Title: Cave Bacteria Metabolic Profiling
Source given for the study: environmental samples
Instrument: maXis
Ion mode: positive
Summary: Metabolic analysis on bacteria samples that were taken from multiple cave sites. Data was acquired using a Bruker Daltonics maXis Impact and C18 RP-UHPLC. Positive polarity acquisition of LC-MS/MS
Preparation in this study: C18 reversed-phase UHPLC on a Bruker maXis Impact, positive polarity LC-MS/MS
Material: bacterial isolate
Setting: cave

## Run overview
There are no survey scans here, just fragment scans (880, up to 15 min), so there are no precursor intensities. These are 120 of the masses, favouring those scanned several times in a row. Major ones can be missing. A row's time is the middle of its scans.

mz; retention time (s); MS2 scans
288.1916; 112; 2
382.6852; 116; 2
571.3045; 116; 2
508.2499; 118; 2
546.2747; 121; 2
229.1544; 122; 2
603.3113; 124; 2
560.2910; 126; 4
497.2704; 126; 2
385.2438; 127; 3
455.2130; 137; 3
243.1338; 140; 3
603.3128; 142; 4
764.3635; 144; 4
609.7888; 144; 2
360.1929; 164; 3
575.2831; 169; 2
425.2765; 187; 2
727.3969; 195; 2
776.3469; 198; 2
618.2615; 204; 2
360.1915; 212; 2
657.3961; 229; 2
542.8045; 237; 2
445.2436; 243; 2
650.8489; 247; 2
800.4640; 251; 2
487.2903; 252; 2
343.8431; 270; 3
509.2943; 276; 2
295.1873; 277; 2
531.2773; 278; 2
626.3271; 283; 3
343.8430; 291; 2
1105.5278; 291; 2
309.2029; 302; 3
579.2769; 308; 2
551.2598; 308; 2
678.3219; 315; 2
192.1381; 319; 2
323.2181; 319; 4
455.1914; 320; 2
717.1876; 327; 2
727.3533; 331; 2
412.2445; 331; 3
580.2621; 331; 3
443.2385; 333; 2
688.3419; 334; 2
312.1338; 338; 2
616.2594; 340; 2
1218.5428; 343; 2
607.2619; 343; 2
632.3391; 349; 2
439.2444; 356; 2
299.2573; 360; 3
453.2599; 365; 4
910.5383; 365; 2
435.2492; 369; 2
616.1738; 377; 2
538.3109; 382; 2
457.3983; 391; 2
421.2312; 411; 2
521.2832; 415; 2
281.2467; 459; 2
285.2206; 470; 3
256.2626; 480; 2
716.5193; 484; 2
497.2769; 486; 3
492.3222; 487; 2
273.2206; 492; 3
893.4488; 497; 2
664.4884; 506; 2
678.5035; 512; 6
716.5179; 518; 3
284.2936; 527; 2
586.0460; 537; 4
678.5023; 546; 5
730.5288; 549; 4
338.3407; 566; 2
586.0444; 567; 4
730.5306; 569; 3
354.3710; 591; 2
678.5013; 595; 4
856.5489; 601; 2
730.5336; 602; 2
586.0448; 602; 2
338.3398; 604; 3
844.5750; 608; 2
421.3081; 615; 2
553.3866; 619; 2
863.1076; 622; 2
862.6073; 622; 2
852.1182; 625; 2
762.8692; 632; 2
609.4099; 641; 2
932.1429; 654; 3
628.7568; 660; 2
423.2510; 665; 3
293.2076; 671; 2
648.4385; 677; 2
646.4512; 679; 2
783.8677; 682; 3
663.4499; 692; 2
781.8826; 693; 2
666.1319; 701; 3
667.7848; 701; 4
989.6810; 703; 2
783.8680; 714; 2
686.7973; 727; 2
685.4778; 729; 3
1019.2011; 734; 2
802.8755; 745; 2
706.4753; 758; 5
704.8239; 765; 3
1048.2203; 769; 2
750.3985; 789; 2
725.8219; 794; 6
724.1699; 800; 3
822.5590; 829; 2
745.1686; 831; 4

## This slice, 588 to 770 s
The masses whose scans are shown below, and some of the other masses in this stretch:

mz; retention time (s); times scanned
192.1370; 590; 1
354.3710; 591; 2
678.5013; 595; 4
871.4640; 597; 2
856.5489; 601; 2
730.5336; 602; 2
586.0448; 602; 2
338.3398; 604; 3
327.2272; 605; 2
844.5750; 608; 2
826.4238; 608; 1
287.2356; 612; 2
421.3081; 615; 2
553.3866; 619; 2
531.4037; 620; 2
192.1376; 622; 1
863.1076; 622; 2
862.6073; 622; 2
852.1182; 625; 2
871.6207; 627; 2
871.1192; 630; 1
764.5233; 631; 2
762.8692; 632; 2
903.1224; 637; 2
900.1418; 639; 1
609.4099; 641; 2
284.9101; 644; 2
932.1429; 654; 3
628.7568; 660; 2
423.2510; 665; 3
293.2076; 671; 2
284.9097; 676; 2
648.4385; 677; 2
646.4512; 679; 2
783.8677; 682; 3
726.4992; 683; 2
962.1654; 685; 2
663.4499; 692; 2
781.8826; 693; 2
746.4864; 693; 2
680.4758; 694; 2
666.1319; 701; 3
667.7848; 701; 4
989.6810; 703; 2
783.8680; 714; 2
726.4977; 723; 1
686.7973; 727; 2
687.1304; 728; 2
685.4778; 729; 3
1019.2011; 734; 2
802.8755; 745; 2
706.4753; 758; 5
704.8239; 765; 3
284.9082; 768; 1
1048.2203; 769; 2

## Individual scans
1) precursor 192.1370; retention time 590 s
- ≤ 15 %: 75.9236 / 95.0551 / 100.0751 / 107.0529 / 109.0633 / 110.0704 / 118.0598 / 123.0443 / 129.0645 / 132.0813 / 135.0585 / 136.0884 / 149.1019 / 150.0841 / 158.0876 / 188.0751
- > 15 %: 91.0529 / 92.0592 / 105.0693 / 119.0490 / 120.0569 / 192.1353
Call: Ion C12H18NO+, likely [M+H]+ of C12H17NO; structure open.
Peaks: 91.0529: C7H7+ loss of C5H11NO; 100.0751: C5H10NO+ loss of C7H8; 105.0693: C8H9+ loss of C4H9NO; 109.0633: C7H9O+ loss of C5H9N; 119.0490: C8H7O+ loss of C4H11N; 132.0813: C9H10N+ loss of C3H8O
Possible structures for C12H17NO [M+H]+ (probability): DEET, CCN(CC)C(=O)c1cccc(C)c1 (0.25); something else (0.75)

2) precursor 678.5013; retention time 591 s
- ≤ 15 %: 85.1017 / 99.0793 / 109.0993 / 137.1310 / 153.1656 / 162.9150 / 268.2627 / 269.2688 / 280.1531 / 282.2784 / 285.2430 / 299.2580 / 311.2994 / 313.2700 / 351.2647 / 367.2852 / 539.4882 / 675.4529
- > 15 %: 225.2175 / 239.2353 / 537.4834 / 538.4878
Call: Tentative composition C36H73NO8P+.
Peaks: 85.1017: C6H13+; 99.0793: C6H11O+; 137.1310: C10H17+; 153.1656: C11H21+; 239.2353: C16H31O+; 268.2627: C17H34NO+; 280.1531: C15H22NO4+; 282.2784: C18H36NO+; 285.2430: C17H33O3+; 299.2580: C18H35O3+; 367.2852: C22H39O4+

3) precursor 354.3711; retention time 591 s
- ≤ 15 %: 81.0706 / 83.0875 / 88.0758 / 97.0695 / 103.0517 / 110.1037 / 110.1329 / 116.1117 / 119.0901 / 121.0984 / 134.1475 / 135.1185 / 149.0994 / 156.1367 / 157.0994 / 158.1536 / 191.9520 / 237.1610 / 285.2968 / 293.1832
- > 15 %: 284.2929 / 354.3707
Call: [M+H]+ of C23H47NO; a weak lead is amylamine-C18:0, CCCCCCCCCCCCCCCCCC(=O)NCCCCC or something close to it.
Peaks: 81.0706: C6H9+; 83.0875: C6H11+; 88.0758: C4H10NO+; 135.1185: C10H15+; 156.1367: C9H18NO+ loss of C14H30; 158.1536: C9H20NO+ loss of C14H28; 284.2929: C18H38NO+ loss of C5H10; 354.3707: precursor
Possible structures for C23H47NO [M+H]+ (probability): amylamine-C18:0, CCCCCCCCCCCCCCCCCC(=O)NCCCCC (0.14); N-(3-methylbutyl)octadecanamide, CCCCCCCCCCCCCCCCCC(=O)NCCC(C)C (0.08); N-undecyldodecanamide, CCCCCCCCCCCNC(=O)CCCCCCCCCCC (0.05); something else (0.73)

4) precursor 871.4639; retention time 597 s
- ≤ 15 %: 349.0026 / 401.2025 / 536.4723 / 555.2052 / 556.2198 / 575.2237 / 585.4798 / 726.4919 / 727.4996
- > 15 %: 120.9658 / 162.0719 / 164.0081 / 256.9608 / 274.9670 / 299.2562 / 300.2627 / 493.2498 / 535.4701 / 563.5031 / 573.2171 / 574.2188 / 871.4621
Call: No annotation.

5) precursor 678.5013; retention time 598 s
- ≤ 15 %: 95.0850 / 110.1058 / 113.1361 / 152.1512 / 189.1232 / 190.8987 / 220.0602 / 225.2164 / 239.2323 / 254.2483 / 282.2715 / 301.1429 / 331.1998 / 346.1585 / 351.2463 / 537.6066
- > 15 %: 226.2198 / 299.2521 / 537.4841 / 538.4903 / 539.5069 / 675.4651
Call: Ion C36H73NO8P+, likely [M+H]+ of C36H72NO8P; structure open.
Peaks: 95.0850: C7H11+; 254.2483: C16H32NO+; 537.4841: C34H65O4+ loss of C2H8NO4P; 539.5069: C34H67O4+ loss of C2H6NO4P

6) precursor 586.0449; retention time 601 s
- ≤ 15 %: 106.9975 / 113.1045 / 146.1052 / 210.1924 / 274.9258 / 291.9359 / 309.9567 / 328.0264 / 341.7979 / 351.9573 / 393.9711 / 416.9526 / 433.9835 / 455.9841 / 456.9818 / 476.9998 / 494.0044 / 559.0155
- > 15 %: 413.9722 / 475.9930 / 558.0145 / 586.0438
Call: Precursor loses C2H4 to 558.0145. Ranked ion formulas (unconfirmed): C15H23N3NaO16P2+ 0.12.

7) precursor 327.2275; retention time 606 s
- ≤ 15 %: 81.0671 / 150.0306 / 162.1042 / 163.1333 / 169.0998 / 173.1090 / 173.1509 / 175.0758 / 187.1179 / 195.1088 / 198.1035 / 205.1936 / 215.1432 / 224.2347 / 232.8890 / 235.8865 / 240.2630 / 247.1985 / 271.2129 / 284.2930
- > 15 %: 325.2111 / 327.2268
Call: Tentative composition C20H32NaO2+. Another ion of the same compound would help confirm this.

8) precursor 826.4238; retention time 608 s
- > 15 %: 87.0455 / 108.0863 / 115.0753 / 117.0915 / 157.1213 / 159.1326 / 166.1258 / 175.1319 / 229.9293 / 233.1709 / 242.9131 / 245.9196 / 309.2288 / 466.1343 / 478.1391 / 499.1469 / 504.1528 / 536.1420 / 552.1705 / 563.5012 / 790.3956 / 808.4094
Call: Precursor loses H2O to 808.4094. Fragments with one fitting formula: 87.0455 C4H7O2+.

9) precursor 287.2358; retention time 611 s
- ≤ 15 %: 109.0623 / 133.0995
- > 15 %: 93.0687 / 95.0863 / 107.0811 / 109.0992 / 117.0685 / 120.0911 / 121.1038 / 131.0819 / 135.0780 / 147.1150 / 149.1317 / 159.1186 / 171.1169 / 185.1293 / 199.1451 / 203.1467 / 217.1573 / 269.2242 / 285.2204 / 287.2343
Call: Ion formula C20H31O+; adduct and structure open.

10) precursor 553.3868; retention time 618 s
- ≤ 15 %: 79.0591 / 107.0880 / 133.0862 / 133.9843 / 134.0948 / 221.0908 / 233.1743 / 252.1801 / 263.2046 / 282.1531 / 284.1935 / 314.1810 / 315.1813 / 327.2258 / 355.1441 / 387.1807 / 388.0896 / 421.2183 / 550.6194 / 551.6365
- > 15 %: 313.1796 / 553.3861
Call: [M+Na]+ of C33H54O5; a weak lead is vitamin e succinate, Cc1c(C)c2c(c(C)c1OC(=O)CCC(=O)O)CCC(C)(CCCC(C)CCCC(C)CCCC(C)C)O2 or something close to it. A better scan would help confirm this.
Peaks: 233.1743: C12H25O4+; 553.3861: precursor

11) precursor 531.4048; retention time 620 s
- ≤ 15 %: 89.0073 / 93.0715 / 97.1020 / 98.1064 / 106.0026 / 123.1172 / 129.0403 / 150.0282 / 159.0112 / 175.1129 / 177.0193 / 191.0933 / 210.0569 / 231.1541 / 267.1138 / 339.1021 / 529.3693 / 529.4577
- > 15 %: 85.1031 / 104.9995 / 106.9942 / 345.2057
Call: Elutes with scan 10, and the two masses fit one molecule, C33H54O5, as [M+Na]+ there and [M+H]+ here. From this scan alone: Ion C30H59O5S+, likely [M+H]+ of C30H58O5S; structure open. A better scan would help confirm this.
Peaks: 85.1031: C6H13+; 89.0073: C3H5OS+; 93.0715: C7H9+; 97.1020: C7H13+; 104.9995: C3H5O2S+; 123.1172: C9H15+; 159.0112: C6H7O3S+; 175.1129: C12H15O+; 191.0933: C8H15O5+; 345.2057: C18H33O4S+ loss of C12H26O
Possible structures for C30H58O5S [M+H]+ (probability): Didodecyl 3,3'-sulphinylbispropionate, CCCCCCCCCCCCOC(=O)CC[S+]([O-])CCC(=O)OCCCCCCCCCCCC (0.19); CCCCCCCCCCCCOC(=O)CCSCCC(=O)OCCCCCCC(O)CCCCC (0.04); something else (0.77)

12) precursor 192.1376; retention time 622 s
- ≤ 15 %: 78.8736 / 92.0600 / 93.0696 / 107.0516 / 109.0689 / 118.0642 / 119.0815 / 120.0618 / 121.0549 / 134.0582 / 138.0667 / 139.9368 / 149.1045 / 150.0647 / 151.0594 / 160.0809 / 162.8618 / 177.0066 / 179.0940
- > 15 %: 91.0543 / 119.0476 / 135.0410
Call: Ion formula C12H18NO+; adduct and structure open. Class: Benzene and substituted derivatives.
Peaks: 91.0543: C7H7+ loss of C5H11NO; 93.0696: C7H9+ loss of C5H9NO; 118.0642: C8H8N+ loss of C4H10O; 119.0476: C8H7O+ loss of C4H11N; 134.0582: C8H8NO+ loss of C4H10

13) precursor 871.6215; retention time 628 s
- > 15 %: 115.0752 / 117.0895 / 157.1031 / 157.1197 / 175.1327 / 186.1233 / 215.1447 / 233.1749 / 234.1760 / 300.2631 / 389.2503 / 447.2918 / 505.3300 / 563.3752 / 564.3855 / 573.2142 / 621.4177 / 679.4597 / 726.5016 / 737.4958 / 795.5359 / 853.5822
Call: Not annotated.

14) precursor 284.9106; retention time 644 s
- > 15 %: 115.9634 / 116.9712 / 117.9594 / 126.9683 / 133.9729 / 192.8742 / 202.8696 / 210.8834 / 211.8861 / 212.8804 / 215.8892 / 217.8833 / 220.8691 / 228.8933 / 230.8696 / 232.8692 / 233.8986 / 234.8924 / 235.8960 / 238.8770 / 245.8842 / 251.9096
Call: Reads as inorganic or metal-containing ion.

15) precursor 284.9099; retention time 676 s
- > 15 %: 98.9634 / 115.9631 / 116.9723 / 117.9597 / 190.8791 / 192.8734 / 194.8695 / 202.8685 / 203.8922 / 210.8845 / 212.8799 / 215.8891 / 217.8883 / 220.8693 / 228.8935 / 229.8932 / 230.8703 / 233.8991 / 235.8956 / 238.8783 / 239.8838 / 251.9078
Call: Reads as inorganic or metal-containing ion.

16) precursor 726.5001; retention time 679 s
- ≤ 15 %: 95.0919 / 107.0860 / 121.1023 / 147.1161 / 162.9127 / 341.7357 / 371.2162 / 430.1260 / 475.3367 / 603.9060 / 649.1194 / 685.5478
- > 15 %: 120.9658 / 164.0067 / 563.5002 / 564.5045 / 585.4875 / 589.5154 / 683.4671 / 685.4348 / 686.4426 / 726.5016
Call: Precursor loses C2H8NO4P to 585.4875. Fragments with one fitting formula: 121.1023 C9H13+.

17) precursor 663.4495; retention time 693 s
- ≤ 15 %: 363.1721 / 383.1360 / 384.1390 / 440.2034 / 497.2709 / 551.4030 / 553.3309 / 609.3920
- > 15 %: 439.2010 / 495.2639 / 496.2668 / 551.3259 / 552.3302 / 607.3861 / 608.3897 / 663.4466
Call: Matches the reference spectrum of Tris(2,4-di-tert-butylphenyl)phosphate. Formula C42H63O4P, ion [M+H]+, structure CC(C)(C)c1ccc(OP(=O)(Oc2ccc(C(C)(C)C)cc2C(C)(C)C)Oc2ccc(C(C)(C)C)cc2C(C)(C)C)c(C(C)(C)C)c1.
Peaks: 439.2010: C26H32O4P+; 495.2639: C30H40O4P+ loss of C12H24; 551.3259: C34H48O4P+ loss of C8H16; 663.4466: precursor

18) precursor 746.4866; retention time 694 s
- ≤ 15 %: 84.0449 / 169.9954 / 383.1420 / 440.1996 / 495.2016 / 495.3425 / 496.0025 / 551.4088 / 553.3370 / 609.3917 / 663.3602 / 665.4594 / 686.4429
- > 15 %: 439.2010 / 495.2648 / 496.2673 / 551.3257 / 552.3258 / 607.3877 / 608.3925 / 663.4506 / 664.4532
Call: Fragments with one fitting formula: 84.0449 C4H6NO+. Ranked ion formulas (unconfirmed): C42H68NO10+ 0.15.

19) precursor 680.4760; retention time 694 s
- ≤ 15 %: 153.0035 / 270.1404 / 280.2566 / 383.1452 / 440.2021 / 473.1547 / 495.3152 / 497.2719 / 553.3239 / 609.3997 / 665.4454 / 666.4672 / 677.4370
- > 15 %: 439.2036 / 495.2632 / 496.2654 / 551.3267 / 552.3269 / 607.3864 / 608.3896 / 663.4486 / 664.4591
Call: Appears at about the same time as scan 17, and the two masses fit one molecule, C42H63O4P, as [M+H]+ there and [M+NH4]+ here. The ion is then C42H67NO4P+.
Peaks: 383.1452: C22H24O4P+; 439.2036: C26H32O4P+; 440.2021: C25H31NO4P+; 495.2632: C30H40O4P+ loss of C12H27N; 551.3267: C34H48O4P+ loss of C8H19N; 552.3269: C33H47NO4P+ loss of C9H20; 607.3864: C38H56O4P+ loss of C4H11N; 663.4486: C42H64O4P+ loss of NH3; 666.4672: C41H65NO4P+ loss of CH2

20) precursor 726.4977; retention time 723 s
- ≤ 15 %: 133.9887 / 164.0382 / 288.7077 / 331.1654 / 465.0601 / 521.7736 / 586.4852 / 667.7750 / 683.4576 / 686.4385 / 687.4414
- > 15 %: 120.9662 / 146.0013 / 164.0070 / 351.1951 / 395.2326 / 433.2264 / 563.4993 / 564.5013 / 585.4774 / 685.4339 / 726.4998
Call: Precursor loses C2H8NO4P to 585.4774.

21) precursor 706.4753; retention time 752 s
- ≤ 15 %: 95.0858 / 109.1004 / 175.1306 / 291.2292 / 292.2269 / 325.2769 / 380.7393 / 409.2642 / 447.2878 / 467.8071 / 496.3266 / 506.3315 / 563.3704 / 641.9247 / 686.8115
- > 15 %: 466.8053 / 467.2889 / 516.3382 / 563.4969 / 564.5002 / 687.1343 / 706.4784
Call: Ranked ion formulas (unconfirmed): C36H68NO12+ 0.10.

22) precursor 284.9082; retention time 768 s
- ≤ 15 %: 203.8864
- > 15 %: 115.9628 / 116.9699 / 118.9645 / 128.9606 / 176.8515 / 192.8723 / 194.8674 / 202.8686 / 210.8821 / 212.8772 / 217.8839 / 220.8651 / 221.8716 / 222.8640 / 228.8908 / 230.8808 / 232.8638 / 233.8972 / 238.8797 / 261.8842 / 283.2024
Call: Reads as inorganic or metal-containing ion. A better scan would help confirm this.

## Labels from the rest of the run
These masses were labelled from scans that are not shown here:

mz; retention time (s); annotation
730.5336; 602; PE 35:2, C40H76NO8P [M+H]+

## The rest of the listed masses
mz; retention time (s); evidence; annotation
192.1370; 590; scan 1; probably C12H17NO [M+H]+
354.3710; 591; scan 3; tentatively amylamine-C18:0 or an isomer, C23H47NO [M+H]+
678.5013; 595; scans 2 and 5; probably C36H72NO8P [M+H]+
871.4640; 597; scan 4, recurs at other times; unknown (perhaps background, or a peak's tail)
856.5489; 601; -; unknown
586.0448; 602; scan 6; unknown
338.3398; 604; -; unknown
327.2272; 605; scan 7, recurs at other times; tentatively C20H32NaO2+ (perhaps background, or a peak's tail)
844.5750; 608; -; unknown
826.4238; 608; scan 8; unknown
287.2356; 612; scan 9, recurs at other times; probably C20H31O+ (perhaps background, or a peak's tail)
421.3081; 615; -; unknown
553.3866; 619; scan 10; tentatively vitamin e succinate or an isomer, C33H54O5 [M+Na]+
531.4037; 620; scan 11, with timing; probably C30H58O5S [M+H]+, though it may just be [M+H]+ of the molecule that gives 553.3866 (tentatively vitamin e succinate or an isomer)
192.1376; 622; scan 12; C12H18NO+
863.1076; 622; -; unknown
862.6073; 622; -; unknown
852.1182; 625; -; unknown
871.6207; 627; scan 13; unknown
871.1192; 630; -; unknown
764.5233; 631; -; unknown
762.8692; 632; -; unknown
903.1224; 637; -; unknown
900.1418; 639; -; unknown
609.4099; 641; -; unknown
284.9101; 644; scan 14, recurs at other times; probably an inorganic or metal-containing ion (perhaps background, or a peak's tail)
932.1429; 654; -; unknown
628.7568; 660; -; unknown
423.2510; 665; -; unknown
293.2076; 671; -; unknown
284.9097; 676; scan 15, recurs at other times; probably an inorganic or metal-containing ion (perhaps background, or a peak's tail)
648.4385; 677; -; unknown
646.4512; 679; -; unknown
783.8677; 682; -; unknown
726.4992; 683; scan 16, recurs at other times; unknown (perhaps background, or a peak's tail)
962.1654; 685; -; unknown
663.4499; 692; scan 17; putatively Tris(2,4-di-tert-butylphenyl)phosphate, C42H63O4P [M+H]+, usually a lab contaminant
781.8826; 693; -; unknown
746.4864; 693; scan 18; unknown
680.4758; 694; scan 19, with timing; probably [M+NH4]+ of the molecule that gives 663.4499 (putatively Tris(2,4-di-tert-butylphenyl)phosphate), usually a lab contaminant
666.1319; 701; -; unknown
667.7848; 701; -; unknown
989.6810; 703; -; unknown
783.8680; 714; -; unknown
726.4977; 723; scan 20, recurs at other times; unknown (perhaps background, or a peak's tail)
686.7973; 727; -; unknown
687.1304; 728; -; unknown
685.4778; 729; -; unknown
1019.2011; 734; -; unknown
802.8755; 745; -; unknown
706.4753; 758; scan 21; unknown
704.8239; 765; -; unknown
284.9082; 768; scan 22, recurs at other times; probably an inorganic or metal-containing ion (perhaps background, or a peak's tail)
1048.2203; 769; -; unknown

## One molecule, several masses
- At 692 s, 2 masses probably come from one molecule, putatively Tris(2,4-di-tert-butylphenyl)phosphate (C42H63O4P), usually a lab contaminant: 663.4499 [M+H]+ and 680.4758 [M+NH4]+.